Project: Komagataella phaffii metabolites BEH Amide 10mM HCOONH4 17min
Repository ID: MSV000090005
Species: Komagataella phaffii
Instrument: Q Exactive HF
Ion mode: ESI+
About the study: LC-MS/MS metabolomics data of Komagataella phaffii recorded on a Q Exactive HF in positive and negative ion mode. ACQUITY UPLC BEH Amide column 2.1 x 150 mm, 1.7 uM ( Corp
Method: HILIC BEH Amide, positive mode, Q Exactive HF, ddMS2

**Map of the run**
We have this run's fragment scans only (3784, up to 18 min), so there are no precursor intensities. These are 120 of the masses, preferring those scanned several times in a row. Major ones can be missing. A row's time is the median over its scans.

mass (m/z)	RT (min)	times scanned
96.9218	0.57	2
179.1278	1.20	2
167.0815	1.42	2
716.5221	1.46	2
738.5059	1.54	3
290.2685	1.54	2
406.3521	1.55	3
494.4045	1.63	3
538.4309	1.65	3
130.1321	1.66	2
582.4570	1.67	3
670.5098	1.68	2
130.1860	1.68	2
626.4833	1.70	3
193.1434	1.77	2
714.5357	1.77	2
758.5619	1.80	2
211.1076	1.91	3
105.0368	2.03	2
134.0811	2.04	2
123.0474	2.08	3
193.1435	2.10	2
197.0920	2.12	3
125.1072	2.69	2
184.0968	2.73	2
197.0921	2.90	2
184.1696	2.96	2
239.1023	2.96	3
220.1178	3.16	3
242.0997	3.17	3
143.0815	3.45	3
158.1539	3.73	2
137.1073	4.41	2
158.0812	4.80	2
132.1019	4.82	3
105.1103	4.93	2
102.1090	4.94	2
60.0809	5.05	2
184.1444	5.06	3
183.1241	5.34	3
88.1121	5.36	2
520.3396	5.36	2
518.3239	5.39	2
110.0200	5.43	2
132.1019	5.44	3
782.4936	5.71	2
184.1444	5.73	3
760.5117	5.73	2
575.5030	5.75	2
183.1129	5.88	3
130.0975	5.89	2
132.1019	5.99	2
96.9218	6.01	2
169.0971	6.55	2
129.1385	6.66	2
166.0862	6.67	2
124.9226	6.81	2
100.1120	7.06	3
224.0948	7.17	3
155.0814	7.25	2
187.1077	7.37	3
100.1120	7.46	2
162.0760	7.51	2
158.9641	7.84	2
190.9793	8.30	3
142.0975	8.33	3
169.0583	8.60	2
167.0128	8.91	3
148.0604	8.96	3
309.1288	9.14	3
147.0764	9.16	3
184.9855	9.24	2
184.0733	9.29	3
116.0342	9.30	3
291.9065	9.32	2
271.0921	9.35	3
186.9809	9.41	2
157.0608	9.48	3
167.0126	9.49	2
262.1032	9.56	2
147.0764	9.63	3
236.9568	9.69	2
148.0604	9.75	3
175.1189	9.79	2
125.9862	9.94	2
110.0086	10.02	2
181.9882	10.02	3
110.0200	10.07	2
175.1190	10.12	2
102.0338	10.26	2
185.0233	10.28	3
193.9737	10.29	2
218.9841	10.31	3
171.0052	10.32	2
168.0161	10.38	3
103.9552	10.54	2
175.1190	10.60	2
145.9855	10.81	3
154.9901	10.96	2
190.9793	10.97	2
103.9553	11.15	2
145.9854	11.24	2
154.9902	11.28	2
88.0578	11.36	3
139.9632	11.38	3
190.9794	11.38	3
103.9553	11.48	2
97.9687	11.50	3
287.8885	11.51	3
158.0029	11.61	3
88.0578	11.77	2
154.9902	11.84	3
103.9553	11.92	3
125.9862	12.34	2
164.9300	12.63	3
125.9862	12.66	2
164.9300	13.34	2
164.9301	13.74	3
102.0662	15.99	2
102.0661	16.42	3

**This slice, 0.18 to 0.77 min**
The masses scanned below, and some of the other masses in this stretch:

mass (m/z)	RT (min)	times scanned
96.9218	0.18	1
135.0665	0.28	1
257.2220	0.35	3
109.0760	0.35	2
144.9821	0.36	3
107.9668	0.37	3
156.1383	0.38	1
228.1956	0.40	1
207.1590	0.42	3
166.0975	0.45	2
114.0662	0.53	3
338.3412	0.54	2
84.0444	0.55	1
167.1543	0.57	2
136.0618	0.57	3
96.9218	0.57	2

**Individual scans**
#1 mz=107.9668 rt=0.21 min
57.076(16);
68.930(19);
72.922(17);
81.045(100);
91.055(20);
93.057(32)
Unassigned.

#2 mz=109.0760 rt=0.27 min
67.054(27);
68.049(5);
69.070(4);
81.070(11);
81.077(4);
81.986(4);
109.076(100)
Likely formula C6H8N2 ([M+H]+, ion C6H9N2+). Estimated probability 0.96. Likely class: Diazines.
Peak assignments: 67.054 C5H7+ (CH2N2 lost); 68.049 C4H6N+ (C2H3N lost); 69.070 C5H9+ (CN2 lost); 109.076 C6H9N2+ (precursor)
Possible structures for C6H8N2 [M+H]+ (probability): 0.18 2,6-dimethylpyrazine, Cc1cncc(C)n1; 0.07 2,4-dimethylpyrimidine, Cc1ccnc(C)n1; 0.06 2,5-dimethylpyrazine, Cc1cnc(C)cn1; 0.03 2,3-dimethylpyrazine, Cc1nccnc1C; 0.66 other

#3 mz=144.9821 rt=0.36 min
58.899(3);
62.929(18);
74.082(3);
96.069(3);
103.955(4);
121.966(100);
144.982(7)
Likely inorganic or metal-containing ion. Estimated probability 0.80.

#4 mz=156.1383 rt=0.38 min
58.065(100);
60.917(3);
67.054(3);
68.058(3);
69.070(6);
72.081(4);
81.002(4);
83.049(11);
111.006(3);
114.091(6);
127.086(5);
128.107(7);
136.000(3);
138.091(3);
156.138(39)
[M+H]+ of C9H17NO; a weak lead is Triacetonamine, CC1(C)CC(=O)CC(C)(C)N1 or something close to it. Estimated probability 0.65.
Peak assignments: 58.065 C3H8N+ (C6H10O lost); 69.070 C5H9+ (C4H9NO lost); 72.081 C4H10N+ (C5H8O lost); 83.049 C5H7O+ (C4H11N lost); 114.091 C6H12NO+ (C3H6 lost); 128.107 C7H14NO+ (C2H4 lost); 156.138 C9H18NO+ (precursor)
Possible structures for C9H17NO [M+H]+ (probability): 0.41 Triacetonamine, CC1(C)CC(=O)CC(C)(C)N1; 0.59 other

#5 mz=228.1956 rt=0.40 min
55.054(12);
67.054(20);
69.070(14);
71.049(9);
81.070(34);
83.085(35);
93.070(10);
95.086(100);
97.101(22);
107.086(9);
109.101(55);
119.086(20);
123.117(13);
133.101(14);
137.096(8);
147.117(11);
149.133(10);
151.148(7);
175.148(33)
Ion formula C13H26NO2+; adduct and structure open. Estimated probability 1.00.
Peak assignments: 55.054 C4H7+ (C9H19NO2 lost); 67.054 C5H7+ (C8H19NO2 lost); 69.070 C5H9+ (C8H17NO2 lost); 71.049 C4H7O+ (C9H19NO lost); 81.070 C6H9+ (C7H17NO2 lost); 83.085 C6H11+ (C7H15NO2 lost); 93.070 C7H9+; 95.086 C7H11+ (C6H15NO2 lost); 97.101 C7H13+ (C6H13NO2 lost); 107.086 C8H11+; 109.101 C8H13+ (C5H13NO2 lost); 119.086 C9H11+; 123.117 C9H15+ (C4H11NO2 lost); 133.101 C10H13+; 147.117 C11H15+; 149.133 C11H17+; 151.148 C11H19+ (C2H7NO2 lost); 175.148 C13H19+ (2 H2O + NH3 lost)

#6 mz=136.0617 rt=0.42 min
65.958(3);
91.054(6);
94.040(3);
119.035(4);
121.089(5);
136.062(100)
Ion formula C5H6N5+; adduct and structure open.

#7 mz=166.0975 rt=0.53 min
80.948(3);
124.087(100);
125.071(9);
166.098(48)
Likely formula C8H11N3O ([M+H]+, ion C8H12N3O+). Estimated probability 0.99. Likely class: Organonitrogen compounds.
Peak assignments: 124.087 C6H10N3+ (C2H2O lost); 125.071 C6H9N2O+ (C2H3N lost); 166.098 C8H12N3O+ (precursor)
Possible structures for C8H11N3O [M+H]+ (probability): 0.05 N-(4,6-dimethylpyrimidin-2-yl)acetamide, CC(=O)Nc1nc(C)cc(C)n1; 0.05 N-(2,5-dimethylpyrimidin-4-yl)acetamide, CC(=O)Nc1nc(C)ncc1C (in silico); 0.90 other

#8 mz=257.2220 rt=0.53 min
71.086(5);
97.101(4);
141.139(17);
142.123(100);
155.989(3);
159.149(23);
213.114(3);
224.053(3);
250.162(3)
Likely formula C14H28N2O2 ([M+H]+, ion C14H29N2O2+). Estimated probability 0.96.
Peak assignments: 71.086 C5H11+ (C9H18N2O2 lost); 141.139 C8H17N2+ (C6H12O2 lost); 142.123 C8H16NO+ (C6H13NO lost); 159.149 C8H19N2O+ (C6H10O lost)
Possible structures for C14H28N2O2 [M+H]+ (probability): 0.20 N-[2-(hexanoylamino)ethyl]hexanamide, CCCCCC(=O)NCCNC(=O)CCCCC; 0.06 2-ethyl-N-[2-(2-ethylbutanoylamino)ethyl]butanamide, CCC(CC)C(=O)NCCNC(=O)C(CC)CC; 0.74 other

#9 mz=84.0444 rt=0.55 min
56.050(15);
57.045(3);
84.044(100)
Ion formula C4H6NO+; adduct and structure open. May be an in-source fragment. Estimated probability 0.97.
Peak assignments: 56.050 C3H6N+ (CO lost); 84.044 C4H6NO+ (precursor)

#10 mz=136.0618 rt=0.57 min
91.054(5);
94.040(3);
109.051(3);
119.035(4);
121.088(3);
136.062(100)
Ion formula C5H6N5+; adduct and structure open. Estimated probability 1.00.
Peak assignments: 94.040 C4H4N3+ (CH2N2 lost); 109.051 C4H5N4+ (HCN lost); 119.035 C5H3N4+ (NH3 lost); 136.062 C5H6N5+ (precursor)

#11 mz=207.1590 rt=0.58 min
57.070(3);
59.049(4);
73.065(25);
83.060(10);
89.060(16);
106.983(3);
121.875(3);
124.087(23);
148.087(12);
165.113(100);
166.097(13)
Likely formula C10H22O4 ([M+H]+, ion C10H23O4+).

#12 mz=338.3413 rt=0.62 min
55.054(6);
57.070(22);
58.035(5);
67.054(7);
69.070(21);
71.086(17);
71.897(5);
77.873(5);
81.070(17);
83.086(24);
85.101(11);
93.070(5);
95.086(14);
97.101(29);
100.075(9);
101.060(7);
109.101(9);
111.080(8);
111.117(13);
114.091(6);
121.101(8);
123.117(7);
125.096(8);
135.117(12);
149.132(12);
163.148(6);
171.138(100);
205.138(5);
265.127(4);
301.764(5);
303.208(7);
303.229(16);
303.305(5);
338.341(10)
Ion formula C22H44NO+; adduct and structure open. Estimated probability 0.99.
Peak assignments: 55.054 C4H7+; 57.070 C4H9+; 67.054 C5H7+; 69.070 C5H9+; 71.086 C5H11+; 81.070 C6H9+; 83.086 C6H11+; 85.101 C6H13+; 93.070 C7H9+; 95.086 C7H11+; 97.101 C7H13+; 100.075 C5H10NO+; 109.101 C8H13+; 111.080 C7H11O+; 111.117 C8H15+; 114.091 C6H12NO+; 121.101 C9H13+; 123.117 C9H15+; 125.096 C8H13O+; 135.117 C10H15+; 149.132 C11H17+; 163.148 C12H19+; 303.305 C22H39+ (H2O + NH3 lost); 338.341 C22H44NO+ (precursor)

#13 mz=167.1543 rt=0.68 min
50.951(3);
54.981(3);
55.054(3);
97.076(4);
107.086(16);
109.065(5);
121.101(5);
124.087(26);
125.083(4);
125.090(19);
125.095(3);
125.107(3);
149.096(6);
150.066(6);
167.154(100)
Tentative composition C10H19N2+. This spectrum alone may not be enough to confirm it.

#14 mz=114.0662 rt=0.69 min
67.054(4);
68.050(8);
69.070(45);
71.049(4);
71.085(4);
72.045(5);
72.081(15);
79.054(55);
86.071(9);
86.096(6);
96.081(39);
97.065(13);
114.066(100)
Ion formula C4H8N3O+; adduct and structure open.

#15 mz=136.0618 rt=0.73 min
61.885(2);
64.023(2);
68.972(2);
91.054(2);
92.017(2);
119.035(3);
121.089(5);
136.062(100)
Ion formula C5H6N5+; adduct and structure open.

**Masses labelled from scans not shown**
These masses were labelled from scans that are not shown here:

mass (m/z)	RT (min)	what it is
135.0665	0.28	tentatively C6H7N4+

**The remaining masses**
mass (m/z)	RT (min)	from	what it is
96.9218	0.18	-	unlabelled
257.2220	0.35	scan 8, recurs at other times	probably C14H28N2O2 [M+H]+ (perhaps background, or a peak's tail)
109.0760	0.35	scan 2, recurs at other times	probably C6H8N2 [M+H]+ (perhaps background, or a peak's tail)
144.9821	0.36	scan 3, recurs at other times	probably an inorganic or metal-containing ion (perhaps background, or a peak's tail)
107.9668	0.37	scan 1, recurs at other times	unlabelled (perhaps background, or a peak's tail)
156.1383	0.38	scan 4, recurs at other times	tentatively Triacetonamine or an isomer, C9H17NO [M+H]+, usually a lab contaminant (perhaps background, or a peak's tail)
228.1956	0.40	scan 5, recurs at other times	C13H26NO2+ (perhaps background, or a peak's tail)
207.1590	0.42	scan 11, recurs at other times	probably C10H22O4 [M+H]+ (perhaps background, or a peak's tail)
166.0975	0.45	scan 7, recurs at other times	probably C8H11N3O [M+H]+ (perhaps background, or a peak's tail)
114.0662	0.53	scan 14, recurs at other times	probably C4H8N3O+ (perhaps background, or a peak's tail)
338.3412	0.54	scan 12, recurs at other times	C22H44NO+ (perhaps background, or a peak's tail)
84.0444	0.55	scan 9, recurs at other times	probably C4H6NO+ (perhaps background, or a peak's tail)
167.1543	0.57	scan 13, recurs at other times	tentatively C10H19N2+ (perhaps background, or a peak's tail)
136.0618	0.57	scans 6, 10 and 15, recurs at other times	probably C5H6N5+ (perhaps background, or a peak's tail)
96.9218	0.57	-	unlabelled